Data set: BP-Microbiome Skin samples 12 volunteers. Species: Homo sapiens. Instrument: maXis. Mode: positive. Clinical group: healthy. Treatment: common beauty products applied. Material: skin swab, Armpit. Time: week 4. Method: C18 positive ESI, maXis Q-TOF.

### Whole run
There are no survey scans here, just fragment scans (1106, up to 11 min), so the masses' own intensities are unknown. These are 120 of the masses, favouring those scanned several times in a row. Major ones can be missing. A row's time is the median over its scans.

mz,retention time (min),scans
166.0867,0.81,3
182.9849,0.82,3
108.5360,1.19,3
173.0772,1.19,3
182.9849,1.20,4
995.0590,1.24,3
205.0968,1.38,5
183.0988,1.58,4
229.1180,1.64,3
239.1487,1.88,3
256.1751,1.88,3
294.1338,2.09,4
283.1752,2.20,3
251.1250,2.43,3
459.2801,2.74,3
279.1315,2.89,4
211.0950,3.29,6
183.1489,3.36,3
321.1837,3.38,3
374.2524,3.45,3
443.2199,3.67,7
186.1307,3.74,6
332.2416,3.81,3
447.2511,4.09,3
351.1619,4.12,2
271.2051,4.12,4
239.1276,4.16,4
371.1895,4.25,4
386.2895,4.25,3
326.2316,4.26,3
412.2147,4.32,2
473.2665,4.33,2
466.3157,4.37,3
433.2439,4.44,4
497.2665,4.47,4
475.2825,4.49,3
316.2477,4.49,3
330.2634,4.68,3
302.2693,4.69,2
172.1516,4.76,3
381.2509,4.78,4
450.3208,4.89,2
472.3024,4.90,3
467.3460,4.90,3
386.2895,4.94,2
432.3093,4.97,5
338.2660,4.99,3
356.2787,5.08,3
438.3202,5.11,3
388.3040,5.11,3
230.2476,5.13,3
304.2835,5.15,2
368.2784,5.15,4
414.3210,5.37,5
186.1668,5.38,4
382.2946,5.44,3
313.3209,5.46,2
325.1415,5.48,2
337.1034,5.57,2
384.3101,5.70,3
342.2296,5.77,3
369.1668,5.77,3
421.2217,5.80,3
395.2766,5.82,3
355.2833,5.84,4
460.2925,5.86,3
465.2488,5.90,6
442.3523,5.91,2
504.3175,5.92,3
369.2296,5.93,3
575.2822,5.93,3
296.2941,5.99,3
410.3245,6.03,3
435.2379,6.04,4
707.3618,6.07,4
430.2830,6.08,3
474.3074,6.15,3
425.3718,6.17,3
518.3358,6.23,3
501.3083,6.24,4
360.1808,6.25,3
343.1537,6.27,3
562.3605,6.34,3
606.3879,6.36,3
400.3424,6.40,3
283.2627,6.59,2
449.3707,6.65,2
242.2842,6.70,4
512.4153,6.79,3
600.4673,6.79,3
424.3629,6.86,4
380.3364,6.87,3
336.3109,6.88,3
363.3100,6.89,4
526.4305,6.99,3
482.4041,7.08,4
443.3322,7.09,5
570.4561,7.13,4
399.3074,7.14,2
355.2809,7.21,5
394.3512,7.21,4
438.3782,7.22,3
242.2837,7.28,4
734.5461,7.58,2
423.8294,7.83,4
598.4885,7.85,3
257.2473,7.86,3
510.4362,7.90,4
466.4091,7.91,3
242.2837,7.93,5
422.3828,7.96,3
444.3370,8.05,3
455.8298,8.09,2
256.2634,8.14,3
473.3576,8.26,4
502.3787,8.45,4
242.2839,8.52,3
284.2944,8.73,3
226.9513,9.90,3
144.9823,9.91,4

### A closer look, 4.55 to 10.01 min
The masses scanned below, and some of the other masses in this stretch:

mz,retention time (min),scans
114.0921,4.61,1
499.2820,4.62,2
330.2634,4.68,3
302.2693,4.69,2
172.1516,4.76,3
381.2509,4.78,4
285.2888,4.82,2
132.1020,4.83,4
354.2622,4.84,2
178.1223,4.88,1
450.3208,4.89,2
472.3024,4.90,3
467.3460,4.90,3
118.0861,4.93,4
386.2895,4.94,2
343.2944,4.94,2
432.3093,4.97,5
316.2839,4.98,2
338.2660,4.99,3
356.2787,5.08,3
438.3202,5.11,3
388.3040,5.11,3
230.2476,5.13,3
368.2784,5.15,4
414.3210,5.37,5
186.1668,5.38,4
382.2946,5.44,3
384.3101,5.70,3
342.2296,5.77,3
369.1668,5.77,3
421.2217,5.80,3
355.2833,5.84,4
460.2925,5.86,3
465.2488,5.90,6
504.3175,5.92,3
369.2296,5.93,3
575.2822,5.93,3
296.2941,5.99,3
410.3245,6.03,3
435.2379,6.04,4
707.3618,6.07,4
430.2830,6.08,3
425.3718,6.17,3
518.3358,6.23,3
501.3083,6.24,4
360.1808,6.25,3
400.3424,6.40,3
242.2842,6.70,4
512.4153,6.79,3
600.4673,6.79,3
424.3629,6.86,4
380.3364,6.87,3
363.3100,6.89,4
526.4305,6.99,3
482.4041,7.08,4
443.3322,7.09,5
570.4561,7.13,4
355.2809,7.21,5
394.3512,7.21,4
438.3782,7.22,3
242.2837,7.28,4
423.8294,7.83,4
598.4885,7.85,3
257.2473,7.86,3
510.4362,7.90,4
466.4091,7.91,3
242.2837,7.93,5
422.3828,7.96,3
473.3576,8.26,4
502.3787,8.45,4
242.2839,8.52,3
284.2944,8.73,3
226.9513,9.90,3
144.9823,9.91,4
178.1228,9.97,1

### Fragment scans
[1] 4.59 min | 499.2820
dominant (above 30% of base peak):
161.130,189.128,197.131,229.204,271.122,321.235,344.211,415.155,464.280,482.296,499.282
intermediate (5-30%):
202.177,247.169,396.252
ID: Tentative composition C25H43N2O6S+. This scan alone may not settle the call. Confidence 0.76.
Peaks:
499.282 C25H43N2O6S+ (precursor)
396.252 C25H34NO3+
247.169 C16H23O2+
197.131 C15H17+
189.128 C13H17O+

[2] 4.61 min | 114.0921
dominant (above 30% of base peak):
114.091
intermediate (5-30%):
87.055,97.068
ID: Tentative composition C6H12NO+. This scan alone may not settle the call.

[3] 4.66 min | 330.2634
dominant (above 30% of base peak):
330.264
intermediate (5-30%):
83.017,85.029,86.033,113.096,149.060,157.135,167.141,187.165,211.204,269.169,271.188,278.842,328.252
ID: Tentative composition C18H36NO4+.

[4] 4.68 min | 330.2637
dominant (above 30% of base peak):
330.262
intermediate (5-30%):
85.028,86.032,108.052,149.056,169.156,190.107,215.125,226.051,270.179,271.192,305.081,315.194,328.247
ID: Tentative composition C18H36NO4+. Much of the strong signal is not assigned to this ion.

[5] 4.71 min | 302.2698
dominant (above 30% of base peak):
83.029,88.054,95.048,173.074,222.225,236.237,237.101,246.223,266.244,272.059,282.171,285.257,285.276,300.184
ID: Tentative composition C17H36NO3+. Much of the strong signal is not assigned to this ion.

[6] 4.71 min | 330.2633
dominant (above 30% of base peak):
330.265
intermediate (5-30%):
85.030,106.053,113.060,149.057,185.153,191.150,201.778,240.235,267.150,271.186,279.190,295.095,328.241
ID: Tentative composition C18H36NO4+. This scan alone may not settle the call. Much of the strong signal is not assigned to this ion.

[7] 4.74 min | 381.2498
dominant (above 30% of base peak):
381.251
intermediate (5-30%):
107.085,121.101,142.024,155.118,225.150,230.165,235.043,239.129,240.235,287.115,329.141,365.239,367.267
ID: Small ions: 121.101 C9H13+, 107.085 C8H11+. No confident formula. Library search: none.

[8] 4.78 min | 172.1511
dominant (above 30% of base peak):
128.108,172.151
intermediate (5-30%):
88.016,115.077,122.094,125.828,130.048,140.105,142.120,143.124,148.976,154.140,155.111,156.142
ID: Neutral losses: H2O to 154.140. No confident formula. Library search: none.

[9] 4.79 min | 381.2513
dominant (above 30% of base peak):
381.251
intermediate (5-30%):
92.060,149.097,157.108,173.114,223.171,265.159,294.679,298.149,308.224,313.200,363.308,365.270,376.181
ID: Tentative composition C19H38KN2O3+. Another ion of the same compound would help confirm this.

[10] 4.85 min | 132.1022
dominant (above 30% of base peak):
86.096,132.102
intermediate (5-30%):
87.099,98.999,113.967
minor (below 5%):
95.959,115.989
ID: Tentatively Leucine, CC(C)CC(N)C(=O)O or a related isomer (C6H13NO2, [M+H]+). Confidence 0.56. Likely class: Carboxylic acids and derivatives. This scan alone may not settle the call.
Peaks:
132.102 C6H14NO2+ (precursor)
86.096 C5H12N+ loss of CH2O2

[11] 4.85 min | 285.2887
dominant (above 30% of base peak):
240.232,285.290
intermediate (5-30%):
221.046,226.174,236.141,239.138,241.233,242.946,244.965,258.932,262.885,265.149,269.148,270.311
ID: C17H37N2O+; most likely C17H36N2O as [M+H]+. No structure assigned. This scan alone may not settle the call. Confidence 0.77.
Candidates for C17H36N2O [M+H]+, with the chance of each:
N-[3-(Dimethylamino)propyl]dodecanamide, CCCCCCCCCCCC(=O)NCCCN(C)C 0.15
other 0.85
Peaks:
285.290 C17H37N2O+ (precursor)
240.232 C15H30NO+ loss of C2H7N

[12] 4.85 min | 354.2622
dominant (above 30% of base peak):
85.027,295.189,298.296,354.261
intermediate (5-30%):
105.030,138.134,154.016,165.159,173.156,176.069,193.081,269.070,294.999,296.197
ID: Tentative composition C20H36NO4+. This scan alone may not settle the call. Much of the strong signal is not assigned to this ion.

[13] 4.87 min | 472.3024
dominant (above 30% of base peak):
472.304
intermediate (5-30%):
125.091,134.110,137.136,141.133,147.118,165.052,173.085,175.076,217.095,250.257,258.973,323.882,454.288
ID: Composition C26H43NNaO5+; not identified further. Another ion of the same compound would help confirm this.

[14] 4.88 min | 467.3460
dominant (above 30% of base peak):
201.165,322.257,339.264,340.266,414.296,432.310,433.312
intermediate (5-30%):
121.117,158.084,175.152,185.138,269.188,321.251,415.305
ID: Likely Glycoursodeoxycholic acid, CC(CCC(=O)NCC(=O)O)C1CCC2C3C(O)CC4CC(O)CCC4(C)C3CCC12C or a close isomer (C26H43NO5, [M+NH4]+). Confidence 0.90. Likely class: Steroids and steroid derivatives.
Peaks:
432.310 C26H42NO4+ loss of H2O + NH3
414.296 C26H40NO3+ loss of 2 H2O + NH3
340.266 C23H34NO+
339.264 C19H35N2O3+ loss of C7H12O2
322.257 C16H36NO5+ loss of C10H11N
269.188 C14H25N2O3+ loss of C12H22O2
201.165 C15H21+

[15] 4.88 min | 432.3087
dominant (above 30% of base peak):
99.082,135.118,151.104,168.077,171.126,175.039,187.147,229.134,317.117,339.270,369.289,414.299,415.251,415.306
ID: Tentative composition C26H42NO4+. This scan alone may not settle the call. Much of the strong signal is not assigned to this ion.

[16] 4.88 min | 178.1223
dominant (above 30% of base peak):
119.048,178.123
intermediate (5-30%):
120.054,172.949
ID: Tentative composition C11H16NO+.

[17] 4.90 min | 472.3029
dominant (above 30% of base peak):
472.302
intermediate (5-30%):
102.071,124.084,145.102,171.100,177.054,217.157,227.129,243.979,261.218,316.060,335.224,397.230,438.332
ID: Comes out with scan 14, and together they fit one molecule, C26H43NO5, as [M+NH4]+ there and [M+Na]+ here. The ion is then C26H43NNaO5+.

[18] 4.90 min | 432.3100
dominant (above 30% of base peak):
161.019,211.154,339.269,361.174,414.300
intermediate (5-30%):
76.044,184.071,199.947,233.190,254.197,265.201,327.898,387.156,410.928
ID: Tentative composition C26H42NO4+. Possibly formed in the source. Much of the strong signal is not assigned to this ion.

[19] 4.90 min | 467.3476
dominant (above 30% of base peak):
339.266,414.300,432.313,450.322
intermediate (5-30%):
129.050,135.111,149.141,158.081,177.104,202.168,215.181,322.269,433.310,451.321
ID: Likely glycodeoxycholic acid, CC(CCC(=O)NCC(=O)O)C1CCC2C3CCC4CC(O)CCC4(C)C3CC(O)C12C or a close isomer (C26H43NO5, [M+NH4]+). Confidence 0.89. Likely class: Steroids and steroid derivatives.
Candidates for C26H43NO5 [M+NH4]+, with the chance of each:
glycodeoxycholic acid, CC(CCC(=O)NCC(=O)O)C1CCC2C3CCC4CC(O)CCC4(C)C3CC(O)C12C 0.34
Glycohyodeoxycholic acid, CC(CCC(=O)NCC(=O)O)C1CCC2C3CC(O)C4CC(O)CCC4(C)C3CCC12C 0.07
other 0.59
Peaks:
450.322 C26H44NO5+ loss of NH3
432.313 C26H42NO4+ loss of H2O + NH3
414.300 C26H40NO3+ loss of 2 H2O + NH3
215.181 C16H23+
158.081 C7H12NO3+

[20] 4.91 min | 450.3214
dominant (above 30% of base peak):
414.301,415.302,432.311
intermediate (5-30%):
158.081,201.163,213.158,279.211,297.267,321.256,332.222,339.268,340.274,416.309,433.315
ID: Appears at about the same time as scan 14, and together they fit one molecule, C26H43NO5, as [M+NH4]+ there and [M+H]+ here. Glycoursodeoxycholic acid, CC(CCC(=O)NCC(=O)O)C1CCC2C3C(O)CC4CC(O)CCC4(C)C3CCC12C or a close isomer (C26H43NO5, [M+H]+). Confidence 0.95. Likely class: Steroids and steroid derivatives.
Peaks:
432.311 C26H42NO4+ loss of H2O
414.301 C26H40NO3+ loss of 2 H2O
339.268 C24H35O+
332.222 C20H30NO3+ loss of C6H14O2
321.256 C24H33+
201.163 C15H21+
158.081 C7H12NO3+

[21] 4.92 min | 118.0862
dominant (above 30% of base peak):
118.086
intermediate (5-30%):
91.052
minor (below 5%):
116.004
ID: Composition C5H12NO2+; not identified further. This scan alone may not settle the call.

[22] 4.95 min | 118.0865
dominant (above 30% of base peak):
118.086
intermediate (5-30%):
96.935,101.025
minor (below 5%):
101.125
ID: Composition C5H12NO2+; not identified further.

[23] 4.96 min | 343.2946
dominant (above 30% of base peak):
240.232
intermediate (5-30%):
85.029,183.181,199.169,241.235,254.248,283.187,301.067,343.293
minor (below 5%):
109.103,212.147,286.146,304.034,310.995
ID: Tentative composition C19H39N2O3+. Confidence 0.90. Likely class: Carboxylic acids and derivatives.
Peaks:
343.293 C19H39N2O3+ (precursor)
254.248 C16H32NO+ loss of C3H7NO2
240.232 C15H30NO+ loss of C4H9NO2
199.169 C12H23O2+ loss of C7H16N2O
85.029 C4H5O2+

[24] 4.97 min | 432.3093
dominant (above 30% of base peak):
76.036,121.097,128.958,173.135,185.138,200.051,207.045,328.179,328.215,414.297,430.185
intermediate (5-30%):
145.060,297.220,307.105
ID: Tentative composition C26H42NO4+. This scan alone may not settle the call. Much of the strong signal is not assigned to this ion.

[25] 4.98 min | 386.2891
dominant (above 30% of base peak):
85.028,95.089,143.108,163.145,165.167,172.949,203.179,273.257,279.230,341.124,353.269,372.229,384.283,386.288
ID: Tentative composition C21H40NO5+. This scan alone may not settle the call.

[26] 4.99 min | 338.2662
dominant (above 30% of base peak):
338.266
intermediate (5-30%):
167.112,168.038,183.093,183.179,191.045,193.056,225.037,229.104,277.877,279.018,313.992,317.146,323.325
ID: Tentative composition C18H37NNaO3+. Another ion of the same compound would help confirm this. Much of the strong signal is not assigned to this ion.

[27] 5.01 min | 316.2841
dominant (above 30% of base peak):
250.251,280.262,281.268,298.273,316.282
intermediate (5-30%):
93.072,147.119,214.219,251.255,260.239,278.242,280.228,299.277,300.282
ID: Tentative composition C18H38NO3+.

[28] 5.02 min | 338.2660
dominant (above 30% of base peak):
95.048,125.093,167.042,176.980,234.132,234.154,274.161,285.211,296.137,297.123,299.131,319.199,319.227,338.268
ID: Tentative composition C18H37NNaO3+. Another ion of the same compound would help confirm this.

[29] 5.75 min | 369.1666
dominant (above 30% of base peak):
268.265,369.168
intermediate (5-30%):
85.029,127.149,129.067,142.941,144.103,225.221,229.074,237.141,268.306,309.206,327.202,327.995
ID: Small ions: 127.149 C9H19+, 85.029 C4H5O2+. No confident formula. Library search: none.

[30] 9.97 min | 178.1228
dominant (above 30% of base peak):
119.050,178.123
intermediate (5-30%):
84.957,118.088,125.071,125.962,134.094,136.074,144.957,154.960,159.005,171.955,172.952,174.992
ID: Tentative composition C11H16NO+. Much of the strong signal is not assigned to this ion.

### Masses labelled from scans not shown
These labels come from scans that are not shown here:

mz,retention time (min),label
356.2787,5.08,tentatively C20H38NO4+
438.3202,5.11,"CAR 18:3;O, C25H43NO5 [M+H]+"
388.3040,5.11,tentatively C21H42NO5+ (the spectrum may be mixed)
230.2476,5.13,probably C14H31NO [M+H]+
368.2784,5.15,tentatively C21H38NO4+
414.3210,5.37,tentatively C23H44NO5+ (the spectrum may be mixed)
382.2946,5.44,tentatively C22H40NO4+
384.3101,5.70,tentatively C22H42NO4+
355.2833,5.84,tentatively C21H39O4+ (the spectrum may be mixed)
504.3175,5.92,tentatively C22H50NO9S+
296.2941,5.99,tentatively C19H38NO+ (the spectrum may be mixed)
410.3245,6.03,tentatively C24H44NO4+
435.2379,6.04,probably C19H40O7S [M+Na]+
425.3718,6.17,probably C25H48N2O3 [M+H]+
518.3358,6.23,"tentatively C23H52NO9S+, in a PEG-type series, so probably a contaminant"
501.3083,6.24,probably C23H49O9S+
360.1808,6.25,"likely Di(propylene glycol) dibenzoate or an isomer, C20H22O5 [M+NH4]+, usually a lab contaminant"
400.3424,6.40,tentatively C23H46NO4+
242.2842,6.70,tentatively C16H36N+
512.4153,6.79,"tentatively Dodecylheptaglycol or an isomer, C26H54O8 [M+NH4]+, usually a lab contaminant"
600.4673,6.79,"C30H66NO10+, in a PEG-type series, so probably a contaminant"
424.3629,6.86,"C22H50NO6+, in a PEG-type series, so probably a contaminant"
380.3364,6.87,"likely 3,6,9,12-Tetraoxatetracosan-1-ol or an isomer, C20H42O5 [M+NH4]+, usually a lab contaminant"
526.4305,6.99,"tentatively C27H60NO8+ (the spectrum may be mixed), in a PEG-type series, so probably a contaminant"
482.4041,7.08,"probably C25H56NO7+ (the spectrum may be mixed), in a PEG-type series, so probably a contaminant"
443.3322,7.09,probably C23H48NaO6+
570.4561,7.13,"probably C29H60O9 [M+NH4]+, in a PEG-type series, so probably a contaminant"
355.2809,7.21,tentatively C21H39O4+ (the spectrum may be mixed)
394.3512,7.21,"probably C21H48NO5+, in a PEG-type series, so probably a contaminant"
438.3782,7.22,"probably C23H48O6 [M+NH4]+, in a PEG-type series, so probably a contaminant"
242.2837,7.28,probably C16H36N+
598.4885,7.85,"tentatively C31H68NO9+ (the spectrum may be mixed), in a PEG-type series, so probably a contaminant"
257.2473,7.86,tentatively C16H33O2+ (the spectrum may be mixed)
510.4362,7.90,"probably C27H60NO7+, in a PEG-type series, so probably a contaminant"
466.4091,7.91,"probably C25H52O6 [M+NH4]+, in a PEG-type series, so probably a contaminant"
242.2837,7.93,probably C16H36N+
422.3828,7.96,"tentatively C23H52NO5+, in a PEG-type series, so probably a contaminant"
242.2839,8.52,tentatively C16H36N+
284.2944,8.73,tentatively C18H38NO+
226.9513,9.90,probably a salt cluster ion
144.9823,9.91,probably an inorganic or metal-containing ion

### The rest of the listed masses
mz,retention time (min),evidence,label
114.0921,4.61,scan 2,tentatively C6H12NO+
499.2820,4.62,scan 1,tentatively C25H43N2O6S+
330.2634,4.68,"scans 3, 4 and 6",tentatively C18H36NO4+
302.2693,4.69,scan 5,tentatively C17H36NO3+ (the spectrum may be mixed)
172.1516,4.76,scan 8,not assigned
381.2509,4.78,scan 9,tentatively C19H38KN2O3+
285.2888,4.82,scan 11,probably C17H36N2O [M+H]+
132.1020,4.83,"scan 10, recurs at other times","tentatively Leucine or an isomer, C6H13NO2 [M+H]+ (perhaps background, or a peak's tail)"
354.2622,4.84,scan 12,tentatively C20H36NO4+ (the spectrum may be mixed)
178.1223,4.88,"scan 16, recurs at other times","tentatively C11H16NO+ (perhaps background, or a peak's tail)"
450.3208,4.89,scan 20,"Glycoursodeoxycholic acid or an isomer, C26H43NO5 [M+H]+"
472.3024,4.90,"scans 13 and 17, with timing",probably [M+Na]+ of the molecule that gives 450.3208 (Glycoursodeoxycholic acid or an isomer)
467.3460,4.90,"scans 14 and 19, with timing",probably [M+NH4]+ of the molecule that gives 450.3208 (Glycoursodeoxycholic acid or an isomer)
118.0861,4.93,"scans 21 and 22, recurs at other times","probably C5H12NO2+ (perhaps background, or a peak's tail)"
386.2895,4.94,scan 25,tentatively C21H40NO5+
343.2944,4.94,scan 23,tentatively C19H39N2O3+
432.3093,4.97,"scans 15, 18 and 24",tentatively C26H42NO4+ (the spectrum may be mixed)
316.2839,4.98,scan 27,tentatively C18H38NO3+
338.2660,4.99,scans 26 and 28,tentatively C18H37NNaO3+ (the spectrum may be mixed)
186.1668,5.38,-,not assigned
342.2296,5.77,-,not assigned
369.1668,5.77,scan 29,not assigned
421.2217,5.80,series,"likely a PEG-type polymer or detergent, in a series with steps of C2H4O"
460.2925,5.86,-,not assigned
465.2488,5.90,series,"likely a PEG-type polymer or detergent, in a series with steps of C2H4O"
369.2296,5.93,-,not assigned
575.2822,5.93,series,"likely a PEG-type polymer or detergent, in a series with steps of C2H4O"
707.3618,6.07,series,"likely a PEG-type polymer or detergent, in a series with steps of C2H4O"
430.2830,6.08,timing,probably [M+NH4]+ of the molecule that gives 435.2379 (C19H40O7S)
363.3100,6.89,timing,"probably [M+H]+ of the molecule that gives 380.3364 (likely 3,6,9,12-Tetraoxatetracosan-1-ol or an isomer), usually a lab contaminant"
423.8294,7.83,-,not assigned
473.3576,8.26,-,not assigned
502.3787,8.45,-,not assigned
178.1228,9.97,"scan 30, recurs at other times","tentatively C11H16NO+ (the spectrum may be mixed) (perhaps background, or a peak's tail)"

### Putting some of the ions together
- At 4.89 min, 3 masses probably come from one molecule, Glycoursodeoxycholic acid or an isomer (C26H43NO5): 450.3208 [M+H]+, 472.3024 [M+Na]+ and 467.3460 [M+NH4]+.
- At 6.04 min, 2 masses probably come from one molecule, C19H40O7S: 435.2379 [M+Na]+ and 430.2830 [M+NH4]+.
- At 6.87 min, 2 masses probably come from one molecule, likely 3,6,9,12-Tetraoxatetracosan-1-ol or an isomer (C20H42O5), usually a lab contaminant: 380.3364 [M+NH4]+ and 363.3100 [M+H]+.